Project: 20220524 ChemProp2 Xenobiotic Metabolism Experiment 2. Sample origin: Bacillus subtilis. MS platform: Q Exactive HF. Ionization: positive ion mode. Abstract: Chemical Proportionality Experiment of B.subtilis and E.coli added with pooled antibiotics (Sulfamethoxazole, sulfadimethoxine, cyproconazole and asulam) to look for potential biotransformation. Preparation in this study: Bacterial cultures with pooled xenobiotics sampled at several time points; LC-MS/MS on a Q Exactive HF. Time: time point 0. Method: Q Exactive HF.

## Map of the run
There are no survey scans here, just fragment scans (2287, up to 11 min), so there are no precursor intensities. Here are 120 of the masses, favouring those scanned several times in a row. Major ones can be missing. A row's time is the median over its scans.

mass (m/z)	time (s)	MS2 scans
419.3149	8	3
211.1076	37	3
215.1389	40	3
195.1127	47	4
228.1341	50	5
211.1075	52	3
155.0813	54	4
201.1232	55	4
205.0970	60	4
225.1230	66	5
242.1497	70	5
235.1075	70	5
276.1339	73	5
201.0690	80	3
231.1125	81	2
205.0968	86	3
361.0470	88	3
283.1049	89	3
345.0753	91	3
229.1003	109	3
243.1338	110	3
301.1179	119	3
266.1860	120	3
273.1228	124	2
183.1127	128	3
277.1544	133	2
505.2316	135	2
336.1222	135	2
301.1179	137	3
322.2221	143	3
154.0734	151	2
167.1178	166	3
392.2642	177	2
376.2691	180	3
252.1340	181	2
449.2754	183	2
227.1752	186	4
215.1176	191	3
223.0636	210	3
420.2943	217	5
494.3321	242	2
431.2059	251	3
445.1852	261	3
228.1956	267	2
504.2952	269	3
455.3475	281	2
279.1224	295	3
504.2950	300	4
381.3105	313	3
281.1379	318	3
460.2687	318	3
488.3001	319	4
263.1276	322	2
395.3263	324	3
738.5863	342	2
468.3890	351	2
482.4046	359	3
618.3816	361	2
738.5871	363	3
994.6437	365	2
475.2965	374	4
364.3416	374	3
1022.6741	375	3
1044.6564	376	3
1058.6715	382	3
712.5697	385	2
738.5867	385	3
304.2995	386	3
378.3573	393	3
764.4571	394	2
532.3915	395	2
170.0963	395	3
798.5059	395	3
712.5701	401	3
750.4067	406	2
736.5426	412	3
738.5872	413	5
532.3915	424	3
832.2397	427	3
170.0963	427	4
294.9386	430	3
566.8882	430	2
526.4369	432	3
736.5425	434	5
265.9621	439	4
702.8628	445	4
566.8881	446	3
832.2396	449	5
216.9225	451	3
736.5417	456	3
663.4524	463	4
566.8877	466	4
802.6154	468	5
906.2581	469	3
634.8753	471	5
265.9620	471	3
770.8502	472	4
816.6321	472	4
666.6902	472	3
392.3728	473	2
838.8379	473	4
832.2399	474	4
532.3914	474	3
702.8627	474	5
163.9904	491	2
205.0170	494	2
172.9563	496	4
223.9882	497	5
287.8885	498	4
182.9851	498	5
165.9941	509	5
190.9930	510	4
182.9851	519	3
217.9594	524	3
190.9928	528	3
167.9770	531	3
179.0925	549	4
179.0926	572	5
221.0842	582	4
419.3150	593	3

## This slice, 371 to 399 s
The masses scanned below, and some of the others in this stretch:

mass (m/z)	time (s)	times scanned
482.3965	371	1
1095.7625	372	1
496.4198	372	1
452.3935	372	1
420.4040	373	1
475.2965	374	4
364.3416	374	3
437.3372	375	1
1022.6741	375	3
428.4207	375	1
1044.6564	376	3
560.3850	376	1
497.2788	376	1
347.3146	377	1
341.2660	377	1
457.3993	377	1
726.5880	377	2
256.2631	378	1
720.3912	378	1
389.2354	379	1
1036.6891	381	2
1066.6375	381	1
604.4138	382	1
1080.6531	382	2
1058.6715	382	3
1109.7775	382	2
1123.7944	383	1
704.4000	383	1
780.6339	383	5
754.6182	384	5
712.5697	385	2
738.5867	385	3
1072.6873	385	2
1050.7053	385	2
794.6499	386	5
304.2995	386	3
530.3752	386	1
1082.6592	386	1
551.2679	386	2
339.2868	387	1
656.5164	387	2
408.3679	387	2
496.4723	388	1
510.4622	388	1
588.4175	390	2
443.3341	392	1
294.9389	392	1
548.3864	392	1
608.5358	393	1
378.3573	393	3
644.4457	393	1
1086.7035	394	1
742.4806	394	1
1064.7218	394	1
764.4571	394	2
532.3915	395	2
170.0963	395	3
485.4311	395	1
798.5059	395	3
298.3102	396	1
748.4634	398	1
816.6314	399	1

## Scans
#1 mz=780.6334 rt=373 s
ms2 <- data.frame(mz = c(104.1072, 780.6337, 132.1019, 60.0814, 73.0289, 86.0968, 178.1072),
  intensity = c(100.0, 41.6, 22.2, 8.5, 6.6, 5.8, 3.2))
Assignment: Likely formula C46H86NO8 ([M]+, ion C46H86NO8+).
Peaks: 780.6337 = precursor | 132.1019 = C6H14NO2+ | 104.1072 = C5H14NO+ | 86.0968 = C5H12N+ | 73.0289 = C3H5O2+ | 60.0814 = C3H10N+

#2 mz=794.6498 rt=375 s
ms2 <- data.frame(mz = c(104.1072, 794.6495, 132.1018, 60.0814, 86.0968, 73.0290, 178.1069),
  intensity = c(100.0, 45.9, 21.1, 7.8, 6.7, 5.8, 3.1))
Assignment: Tentative composition C47H88NO8+.
Peaks: 794.6495 = precursor | 132.1018 = C6H14NO2+ | 104.1072 = C5H14NO+ | 86.0968 = C5H12N+ | 73.0290 = C3H5O2+ | 60.0814 = C3H10N+

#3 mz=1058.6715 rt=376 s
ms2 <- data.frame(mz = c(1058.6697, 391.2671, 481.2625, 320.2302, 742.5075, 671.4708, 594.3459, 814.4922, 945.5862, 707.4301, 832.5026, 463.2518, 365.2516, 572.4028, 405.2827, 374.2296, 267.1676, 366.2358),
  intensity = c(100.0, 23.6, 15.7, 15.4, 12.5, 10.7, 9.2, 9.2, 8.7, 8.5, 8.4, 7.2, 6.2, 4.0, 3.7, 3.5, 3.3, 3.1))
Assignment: Likely formula C53H93N7O13 ([M+Na]+, ion C53H93N7NaO13+).
Peaks: 1058.6697 = precursor | 945.5862 = C47H82N6NaO12+ | 267.1676 = C12H24N2NaO3+

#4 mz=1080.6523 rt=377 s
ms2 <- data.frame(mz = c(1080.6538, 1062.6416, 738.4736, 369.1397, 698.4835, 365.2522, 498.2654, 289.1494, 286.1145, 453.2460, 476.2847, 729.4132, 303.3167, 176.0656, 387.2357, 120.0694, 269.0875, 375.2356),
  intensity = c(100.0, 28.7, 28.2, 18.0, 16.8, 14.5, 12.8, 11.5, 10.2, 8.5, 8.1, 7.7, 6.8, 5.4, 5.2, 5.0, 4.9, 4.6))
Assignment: Comes out with scan 3, and together they fit one molecule, C53H93N7O13, as [M+Na]+ there and [M+2Na-H]+ here. Without that clue: Neutral losses: H2O to 1062.6416.

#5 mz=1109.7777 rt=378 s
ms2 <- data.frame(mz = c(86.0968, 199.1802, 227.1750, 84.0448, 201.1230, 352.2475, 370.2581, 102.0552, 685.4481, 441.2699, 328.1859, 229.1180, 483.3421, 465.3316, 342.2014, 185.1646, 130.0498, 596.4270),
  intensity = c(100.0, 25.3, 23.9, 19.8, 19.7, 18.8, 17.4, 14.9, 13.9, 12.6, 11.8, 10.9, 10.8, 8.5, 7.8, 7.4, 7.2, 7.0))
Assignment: Likely formula C57H101N7O13 ([M+NH4]+, ion C57H105N8O13+). Likely class: Peptidomimetics.
Peaks: 483.3421 = C26H47N2O6+ | 465.3316 = C26H45N2O5+ | 370.2581 = C20H36NO5+ | 352.2475 = C20H34NO4+ | 328.1859 = C15H26N3O5+ | 229.1180 = C10H17N2O4+ | 227.1750 = C12H23N2O2+ | 201.1230 = C9H17N2O3+ | 199.1802 = C11H23N2O+ | 185.1646 = C10H21N2O+ | 130.0498 = C5H8NO3+ | 102.0552 = C4H8NO2+ | 86.0968 = C5H12N+ | 84.0448 = C4H6NO+

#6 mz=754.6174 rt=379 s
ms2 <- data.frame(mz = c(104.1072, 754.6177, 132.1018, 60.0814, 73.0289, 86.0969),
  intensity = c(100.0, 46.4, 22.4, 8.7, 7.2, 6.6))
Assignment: Tentative composition C44H84NO8+.
Peaks: 754.6177 = precursor | 132.1018 = C6H14NO2+ | 104.1072 = C5H14NO+ | 86.0969 = C5H12N+ | 73.0289 = C3H5O2+ | 60.0814 = C3H10N+

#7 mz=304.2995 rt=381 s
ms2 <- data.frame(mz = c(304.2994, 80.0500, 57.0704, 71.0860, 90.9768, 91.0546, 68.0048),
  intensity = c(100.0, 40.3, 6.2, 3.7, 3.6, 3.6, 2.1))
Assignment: Tentatively Benzododecinium, CCCCCCCCCCCC[N+](C)(C)Cc1ccccc1 or a related isomer (C21H38N, [M]+).
Peaks: 304.2994 = precursor | 91.0546 = C7H7+ | 80.0500 = C5H6N+ | 71.0860 = C5H11+ | 57.0704 = C4H9+

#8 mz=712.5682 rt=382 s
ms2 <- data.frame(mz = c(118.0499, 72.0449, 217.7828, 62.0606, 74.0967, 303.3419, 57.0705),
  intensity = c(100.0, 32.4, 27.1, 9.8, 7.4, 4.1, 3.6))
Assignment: Low-mass fragments fit 118.0499 C4H8NO3+, 74.0967 C4H12N+, 72.0449 C3H6NO+.

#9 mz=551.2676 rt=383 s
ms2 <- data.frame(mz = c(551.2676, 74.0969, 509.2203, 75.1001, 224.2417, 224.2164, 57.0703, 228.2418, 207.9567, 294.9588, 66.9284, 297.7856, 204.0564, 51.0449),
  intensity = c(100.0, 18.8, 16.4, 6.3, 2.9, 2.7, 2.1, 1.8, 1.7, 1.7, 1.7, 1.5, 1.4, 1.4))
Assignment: Neutral losses: C3H6 to 509.2203. Low-mass fragments fit 74.0969 C4H12N+, 57.0703 C4H9+.

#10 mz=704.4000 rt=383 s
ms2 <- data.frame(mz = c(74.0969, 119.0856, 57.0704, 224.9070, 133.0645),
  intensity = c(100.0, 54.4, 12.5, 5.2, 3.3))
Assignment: Low-mass fragments fit 119.0856 C9H11+, 74.0969 C4H12N+.

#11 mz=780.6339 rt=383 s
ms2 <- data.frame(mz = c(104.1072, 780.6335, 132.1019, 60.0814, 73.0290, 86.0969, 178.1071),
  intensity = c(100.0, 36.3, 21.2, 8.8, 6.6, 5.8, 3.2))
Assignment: Likely formula C46H86NO8 ([M]+, ion C46H86NO8+). Likely class: Glycerolipids.
Peaks: 780.6335 = precursor | 132.1019 = C6H14NO2+ | 104.1072 = C5H14NO+ | 86.0969 = C5H12N+ | 73.0290 = C3H5O2+ | 60.0814 = C3H10N+

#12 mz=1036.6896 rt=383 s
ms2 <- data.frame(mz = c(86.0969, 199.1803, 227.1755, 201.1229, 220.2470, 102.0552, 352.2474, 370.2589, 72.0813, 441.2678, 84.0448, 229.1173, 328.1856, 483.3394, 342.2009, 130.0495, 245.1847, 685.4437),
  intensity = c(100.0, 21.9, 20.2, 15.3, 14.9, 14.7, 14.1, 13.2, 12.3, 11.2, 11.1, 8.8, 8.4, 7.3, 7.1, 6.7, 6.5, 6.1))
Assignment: Elutes with scan 3, and the two masses fit one molecule, C53H93N7O13, as [M+Na]+ there and [M+H]+ here. So this ion is probably C53H94N7O13+.
Peaks: 685.4437 = C39H61N2O8+ | 483.3394 = C21H47N4O8+ | 441.2678 = C16H37N6O8+ | 370.2589 = C20H36NO5+ | 227.1755 = C12H23N2O2+ | 201.1229 = C9H17N2O3+ | 199.1803 = C11H23N2O+ | 130.0495 = C5H8NO3+ | 102.0552 = C4H8NO2+ | 86.0969 = C5H12N+ | 84.0448 = C4H6NO+ | 72.0813 = C4H10N+

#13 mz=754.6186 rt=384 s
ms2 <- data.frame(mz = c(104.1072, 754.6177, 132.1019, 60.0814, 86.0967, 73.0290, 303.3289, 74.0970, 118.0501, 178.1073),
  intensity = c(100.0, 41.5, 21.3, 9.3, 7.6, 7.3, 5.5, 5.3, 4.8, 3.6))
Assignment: Tentative composition C44H84NO8+.
Peaks: 754.6177 = precursor | 132.1019 = C6H14NO2+ | 118.0501 = C4H8NO3+ | 104.1072 = C5H14NO+ | 86.0967 = C5H12N+ | 74.0970 = C4H12N+ | 73.0290 = C3H5O2+ | 60.0814 = C3H10N+

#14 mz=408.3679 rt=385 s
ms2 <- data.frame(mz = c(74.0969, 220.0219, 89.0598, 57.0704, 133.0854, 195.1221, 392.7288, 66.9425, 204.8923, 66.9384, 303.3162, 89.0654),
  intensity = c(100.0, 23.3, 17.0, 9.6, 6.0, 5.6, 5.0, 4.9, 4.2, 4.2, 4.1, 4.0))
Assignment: Ion formula C22H50NO5+; adduct and structure open. Likely class: Organooxygen compounds. A better scan would help confirm this.
Peaks: 195.1221 = C8H19O5+ | 57.0704 = C4H9+

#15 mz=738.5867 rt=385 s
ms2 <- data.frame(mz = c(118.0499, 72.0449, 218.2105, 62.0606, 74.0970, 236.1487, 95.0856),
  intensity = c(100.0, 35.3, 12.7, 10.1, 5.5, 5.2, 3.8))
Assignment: Tentative formulas, best first: C43H80NO8+ 0.78. Top candidate: [M+H]+ of C43H79NO8. If C43H80NO8+: assigned product ions: 236.1487 C10H22NO5+, 118.0499 C4H8NO3+, 74.0970 C4H12N+, 72.0449 C3H6NO+, 62.0606 C2H8NO+.

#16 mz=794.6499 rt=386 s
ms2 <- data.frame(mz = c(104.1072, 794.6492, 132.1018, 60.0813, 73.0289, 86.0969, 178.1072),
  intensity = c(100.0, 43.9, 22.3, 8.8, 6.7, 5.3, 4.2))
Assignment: Tentative composition C47H88NO8+.
Peaks: 794.6492 = precursor | 178.1072 = C7H16NO4+ | 132.1018 = C6H14NO2+ | 104.1072 = C5H14NO+ | 86.0969 = C5H12N+ | 73.0289 = C3H5O2+ | 60.0813 = C3H10N+

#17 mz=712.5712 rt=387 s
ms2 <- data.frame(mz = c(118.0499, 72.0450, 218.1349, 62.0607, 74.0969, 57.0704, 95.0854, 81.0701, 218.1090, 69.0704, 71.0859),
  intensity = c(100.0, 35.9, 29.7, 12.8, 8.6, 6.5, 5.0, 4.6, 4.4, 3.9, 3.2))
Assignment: Low-mass fragments fit 118.0499 C4H8NO3+, 95.0854 C7H11+, 74.0969 C4H12N+.

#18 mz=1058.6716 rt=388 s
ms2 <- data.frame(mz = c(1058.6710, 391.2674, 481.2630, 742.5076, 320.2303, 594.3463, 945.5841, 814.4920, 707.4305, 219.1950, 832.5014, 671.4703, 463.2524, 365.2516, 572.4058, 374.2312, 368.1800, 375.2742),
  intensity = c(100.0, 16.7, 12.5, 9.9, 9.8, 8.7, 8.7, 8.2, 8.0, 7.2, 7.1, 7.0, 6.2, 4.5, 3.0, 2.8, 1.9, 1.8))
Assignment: Likely formula C53H93N7O13 ([M+Na]+, ion C53H93N7NaO13+). Likely class: Peptidomimetics.
Peaks: 1058.6710 = precursor | 320.2303 = C16H31N3NaO2+ | 219.1950 = C12H27O3+

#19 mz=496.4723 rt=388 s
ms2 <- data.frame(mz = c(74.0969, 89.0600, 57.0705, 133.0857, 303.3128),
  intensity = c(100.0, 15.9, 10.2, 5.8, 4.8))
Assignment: Tentative composition C31H62NO3+.
Peaks: 74.0969 = C4H12N+ | 57.0705 = C4H9+

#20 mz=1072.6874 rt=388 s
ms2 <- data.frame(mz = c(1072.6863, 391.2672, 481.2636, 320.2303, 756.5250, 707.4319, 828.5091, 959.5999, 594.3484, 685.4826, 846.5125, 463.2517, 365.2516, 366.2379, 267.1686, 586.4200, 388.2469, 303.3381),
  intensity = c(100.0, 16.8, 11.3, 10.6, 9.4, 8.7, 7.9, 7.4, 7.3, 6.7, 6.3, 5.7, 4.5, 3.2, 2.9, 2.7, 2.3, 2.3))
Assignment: [M+Na]+ of C54H95N7O13: Surfactin D, CC(C)CCCCCCCCCCC1CC(=O)NC(CCC(=O)O)C(=O)NC(CC(C)C)C(=O)NC(CC(C)C)C(=O)NC(C(C)C)C(=O)NC(CC(=O)O)C(=O)NC(CC(C)C)C(=O)NC(CC(C)C)C(=O)O1, or an isomer much like it.
Ranked candidates for C54H95N7O13 [M+Na]+: Surfactin D, CC(C)CCCCCCCCCCC1CC(=O)NC(CCC(=O)O)C(=O)NC(CC(C)C)C(=O)NC(CC(C)C)C(=O)NC(C(C)C)C(=O)NC(CC(=O)O)C(=O)NC(CC(C)C)C(=O)NC(CC(C)C)C(=O)O1 (0.35) | CCC(C)CCCCCCCCC1CC(=O)NC(CCC(=O)OC)C(=O)NC(CC(C)C)C(=O)NC(CC(C)C)C(=O)NC(C(C)C)C(=O)NC(CC(=O)O)C(=O)NC(CC(C)C)C(=O)NC(CC(C)C)C(=O)O1 (0.09) | CCCC1NC(=O)C(CCC(=O)O)NC(=O)CC(CCCCCCCCCCCC(C)C)OC(=O)C(C(C)C)NC(=O)C(CC(C)C)NC(=O)C(CC(=O)O)NC(=O)C(CC(C)C)NC(=O)C(CC(C)C)NC1=O (0.07) | CCC(C)C1NC(=O)C(CC(C)C)NC(=O)C(CC(=O)O)NC(=O)C(C(C)C)NC(=O)C(CC(C)C)NC(=O)C(CC(C)C)NC(=O)C(CCC(=O)O)NC(=O)CC(CCCCCCCCCCC(C)C)OC1=O (in silico) (0.04) | CCC(C)CCCCCCCCC1CC(=O)NC(CCC(=O)OC)C(=O)NC(CC(C)C)C(=O)NC(CC(C)C)C(=O)NC(C(C)C)C(=O)NC(CC(=O)O)C(=O)NC(CC(C)C)C(=O)NC(C(C)CC)C(=O)O1 (0.04) | none of these (0.41)
Peaks: 1072.6863 = precursor | 846.5125 = C45H72N3O12+ | 685.4826 = C32H66N6NaO8+ | 320.2303 = C16H31N3NaO2+ | 267.1686 = C12H24N2NaO3+

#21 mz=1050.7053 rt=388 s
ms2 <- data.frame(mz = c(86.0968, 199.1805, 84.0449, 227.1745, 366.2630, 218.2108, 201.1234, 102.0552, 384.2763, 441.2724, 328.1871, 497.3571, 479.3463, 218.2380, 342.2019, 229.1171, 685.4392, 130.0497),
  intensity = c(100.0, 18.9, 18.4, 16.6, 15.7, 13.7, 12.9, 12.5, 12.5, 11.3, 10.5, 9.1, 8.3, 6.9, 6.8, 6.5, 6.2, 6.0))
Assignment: Elutes with scan 20, and together they fit one molecule, C54H95N7O13, as [M+Na]+ there and [M+H]+ here. That would make the ion C54H96N7O13+.
Ranked candidates for C54H95N7O13 [M+H]+: Surfactin D, CC(C)CCCCCCCCCCC1CC(=O)NC(CCC(=O)O)C(=O)NC(CC(C)C)C(=O)NC(CC(C)C)C(=O)NC(C(C)C)C(=O)NC(CC(=O)O)C(=O)NC(CC(C)C)C(=O)NC(CC(C)C)C(=O)O1 (0.15) | CCCCCCCCCCCCCC1CC(=O)NC(CCC(=O)O)C(=O)NC(CC(C)C)C(=O)NC(CC(C)C)C(=O)NC(C(C)C)C(=O)NC(CC(=O)O)C(=O)NC(CC(C)C)C(=O)NC(CC(C)C)C(=O)O1 (in silico) (0.14) | CCC(C)C1NC(=O)C(CC(C)C)NC(=O)C(CC(=O)O)NC(=O)C(C(C)C)NC(=O)C(CC(C)C)NC(=O)C(CC(C)C)NC(=O)C(CCC(=O)O)NC(=O)CC(CCCCCCCCCCC(C)C)OC1=O (in silico) (0.04) | none of these (0.67)
Peaks: 685.4392 = C34H61N4O10+ | 384.2763 = C22H34N5O+ | 342.2019 = C16H28N3O5+ | 218.2108 = C12H28NO2+ | 201.1234 = C9H17N2O3+ | 199.1805 = C11H23N2O+ | 130.0497 = C5H8NO3+ | 102.0552 = C4H8NO2+ | 86.0968 = C5H12N+ | 84.0449 = C4H6NO+

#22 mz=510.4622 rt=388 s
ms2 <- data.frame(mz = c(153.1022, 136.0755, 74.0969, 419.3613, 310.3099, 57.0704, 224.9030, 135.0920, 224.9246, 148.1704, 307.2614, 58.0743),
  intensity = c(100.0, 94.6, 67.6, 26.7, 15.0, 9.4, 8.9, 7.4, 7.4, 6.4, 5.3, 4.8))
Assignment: Low-mass fragments fit 153.1022 C8H13N2O+, 136.0755 C8H10NO+, 135.0920 C8H11N2+.

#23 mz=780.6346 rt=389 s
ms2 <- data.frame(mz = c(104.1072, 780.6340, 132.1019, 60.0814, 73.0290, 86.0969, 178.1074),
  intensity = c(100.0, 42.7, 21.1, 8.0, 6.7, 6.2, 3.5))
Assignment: Likely formula C46H86NO8 ([M]+, ion C46H86NO8+).
Peaks: 780.6340 = precursor | 132.1019 = C6H14NO2+ | 104.1072 = C5H14NO+ | 86.0969 = C5H12N+ | 73.0290 = C3H5O2+ | 60.0814 = C3H10N+

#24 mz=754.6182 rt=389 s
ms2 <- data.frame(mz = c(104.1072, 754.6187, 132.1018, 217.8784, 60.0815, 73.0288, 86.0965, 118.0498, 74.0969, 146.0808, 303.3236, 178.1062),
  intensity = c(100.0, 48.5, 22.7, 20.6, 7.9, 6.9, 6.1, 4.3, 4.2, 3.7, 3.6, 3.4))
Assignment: Tentative composition C44H84NO8+.
Peaks: 754.6187 = precursor | 132.1018 = C6H14NO2+ | 118.0498 = C4H8NO3+ | 104.1072 = C5H14NO+ | 86.0965 = C5H12N+ | 74.0969 = C4H12N+ | 73.0288 = C3H5O2+ | 60.0815 = C3H10N+

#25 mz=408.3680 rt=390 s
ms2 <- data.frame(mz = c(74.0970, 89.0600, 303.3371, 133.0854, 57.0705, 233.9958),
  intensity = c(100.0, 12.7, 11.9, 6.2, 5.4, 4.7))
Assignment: Tentative composition C22H50NO5+. The call may need more than this one scan.
Peaks: 57.0705 = C4H9+

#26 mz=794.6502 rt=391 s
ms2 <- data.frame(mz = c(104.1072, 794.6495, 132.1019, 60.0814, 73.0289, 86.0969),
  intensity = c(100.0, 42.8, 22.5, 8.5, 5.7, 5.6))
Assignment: Tentative composition C47H88NO8+.
Peaks: 794.6495 = precursor | 132.1019 = C6H14NO2+ | 104.1072 = C5H14NO+ | 86.0969 = C5H12N+ | 73.0289 = C3H5O2+ | 60.0814 = C3H10N+

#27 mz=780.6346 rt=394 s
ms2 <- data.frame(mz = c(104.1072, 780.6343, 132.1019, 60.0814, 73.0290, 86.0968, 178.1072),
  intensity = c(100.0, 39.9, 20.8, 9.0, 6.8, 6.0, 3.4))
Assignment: Likely formula C46H86NO8 ([M]+, ion C46H86NO8+). Likely class: Glycerolipids.
Peaks: 780.6343 = precursor | 132.1019 = C6H14NO2+ | 104.1072 = C5H14NO+ | 86.0968 = C5H12N+ | 73.0290 = C3H5O2+ | 60.0814 = C3H10N+

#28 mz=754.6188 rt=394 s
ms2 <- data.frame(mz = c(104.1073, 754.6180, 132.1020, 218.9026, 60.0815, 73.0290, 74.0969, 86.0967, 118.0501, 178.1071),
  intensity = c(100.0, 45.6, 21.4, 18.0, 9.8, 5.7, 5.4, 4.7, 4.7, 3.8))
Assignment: Tentative composition C44H84NO8+.
Peaks: 754.6180 = precursor | 132.1020 = C6H14NO2+ | 118.0501 = C4H8NO3+ | 104.1073 = C5H14NO+ | 86.0967 = C5H12N+ | 74.0969 = C4H12N+ | 73.0290 = C3H5O2+ | 60.0815 = C3H10N+

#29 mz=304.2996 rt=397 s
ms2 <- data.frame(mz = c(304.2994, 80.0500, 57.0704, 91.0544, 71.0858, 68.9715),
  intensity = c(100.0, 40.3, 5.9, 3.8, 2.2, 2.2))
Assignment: [M]+ of C21H38N: Cetylpyridinium, CCCCCCCCCCCCCCCC[n+]1ccccc1, or an isomer much like it. Likely class: Pyridines and derivatives.
Peaks: 304.2994 = precursor | 91.0544 = C7H7+ | 80.0500 = C5H6N+ | 71.0858 = C5H11+ | 57.0704 = C4H9+

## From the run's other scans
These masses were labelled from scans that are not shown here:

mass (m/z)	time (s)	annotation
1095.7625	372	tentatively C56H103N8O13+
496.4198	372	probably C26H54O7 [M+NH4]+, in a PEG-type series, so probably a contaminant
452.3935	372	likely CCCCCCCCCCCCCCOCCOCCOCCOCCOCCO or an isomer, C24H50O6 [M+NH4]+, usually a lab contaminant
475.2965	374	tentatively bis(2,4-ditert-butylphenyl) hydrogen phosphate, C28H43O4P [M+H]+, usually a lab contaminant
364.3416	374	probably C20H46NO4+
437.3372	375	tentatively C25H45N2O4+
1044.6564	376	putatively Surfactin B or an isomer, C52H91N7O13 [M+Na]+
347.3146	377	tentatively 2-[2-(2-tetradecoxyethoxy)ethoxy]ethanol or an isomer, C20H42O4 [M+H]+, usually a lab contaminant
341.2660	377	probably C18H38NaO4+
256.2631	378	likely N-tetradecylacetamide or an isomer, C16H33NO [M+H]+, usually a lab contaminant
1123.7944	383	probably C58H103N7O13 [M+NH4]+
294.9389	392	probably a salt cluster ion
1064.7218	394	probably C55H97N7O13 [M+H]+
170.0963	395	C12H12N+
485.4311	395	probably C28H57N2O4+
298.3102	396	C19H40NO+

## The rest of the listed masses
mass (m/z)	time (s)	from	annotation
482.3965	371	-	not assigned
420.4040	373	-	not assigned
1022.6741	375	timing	probably [M+H]+ of the molecule that gives 1044.6564 (putatively Surfactin B or an isomer)
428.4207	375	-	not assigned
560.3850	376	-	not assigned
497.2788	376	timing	probably [M+Na]+ of the molecule that gives 475.2965 (C28H43O4P), usually a lab contaminant
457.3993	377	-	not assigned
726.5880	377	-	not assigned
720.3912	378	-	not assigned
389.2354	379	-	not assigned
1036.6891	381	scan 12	probably C53H93N7O13 [M+H]+
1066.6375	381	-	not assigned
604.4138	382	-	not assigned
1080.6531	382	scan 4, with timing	probably [M+2Na-H]+ of the molecule that gives 1036.6891 (C53H93N7O13)
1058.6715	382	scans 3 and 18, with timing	probably [M+Na]+ of the molecule that gives 1036.6891 (C53H93N7O13)
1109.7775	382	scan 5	probably C57H101N7O13 [M+NH4]+
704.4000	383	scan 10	not assigned
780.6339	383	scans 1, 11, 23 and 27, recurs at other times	probably C46H86NO8 [M]+ (perhaps background, or a peak's tail)
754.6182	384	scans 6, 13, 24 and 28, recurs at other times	tentatively C44H84NO8+ (perhaps background, or a peak's tail)
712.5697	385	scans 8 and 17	not assigned
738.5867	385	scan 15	not assigned
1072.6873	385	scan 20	Surfactin D or an isomer, C54H95N7O13 [M+Na]+
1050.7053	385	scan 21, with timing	probably [M+H]+ of the molecule that gives 1072.6873 (Surfactin D or an isomer)
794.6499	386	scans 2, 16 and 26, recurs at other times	tentatively C47H88NO8+ (perhaps background, or a peak's tail)
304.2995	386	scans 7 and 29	Cetylpyridinium or an isomer, C21H38N [M]+, usually a lab contaminant
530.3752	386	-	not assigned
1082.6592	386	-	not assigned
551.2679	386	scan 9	not assigned
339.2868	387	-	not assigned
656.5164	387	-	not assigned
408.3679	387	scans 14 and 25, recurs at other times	probably C22H50NO5+ (perhaps background, or a peak's tail)
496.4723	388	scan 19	tentatively C31H62NO3+
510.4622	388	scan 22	not assigned
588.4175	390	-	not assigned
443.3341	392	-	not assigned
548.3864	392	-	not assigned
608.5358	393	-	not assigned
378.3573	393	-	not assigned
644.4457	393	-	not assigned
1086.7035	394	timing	probably [M+Na]+ of the molecule that gives 1064.7218 (C55H97N7O13)
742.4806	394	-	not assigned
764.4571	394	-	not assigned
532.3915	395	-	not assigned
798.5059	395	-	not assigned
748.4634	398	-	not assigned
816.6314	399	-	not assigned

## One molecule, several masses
- At 374 s, 2 masses probably come from one molecule, tentatively bis(2,4-ditert-butylphenyl) hydrogen phosphate (C28H43O4P), usually a lab contaminant: 475.2965 [M+H]+ and 497.2788 [M+Na]+.
- At 376 s, 2 masses probably come from one molecule, putatively Surfactin B or an isomer (C52H91N7O13): 1044.6564 [M+Na]+ and 1022.6741 [M+H]+.
- At 381 s, 3 masses probably come from one molecule, C53H93N7O13: 1036.6891 [M+H]+, 1058.6715 [M+Na]+ and 1080.6531 [M+2Na-H]+.
- At 385 s, 2 masses probably come from one molecule, Surfactin D or an isomer (C54H95N7O13): 1072.6873 [M+Na]+ and 1050.7053 [M+H]+.
- At 394 s, 2 masses probably come from one molecule, C55H97N7O13: 1064.7218 [M+H]+ and 1086.7035 [M+Na]+.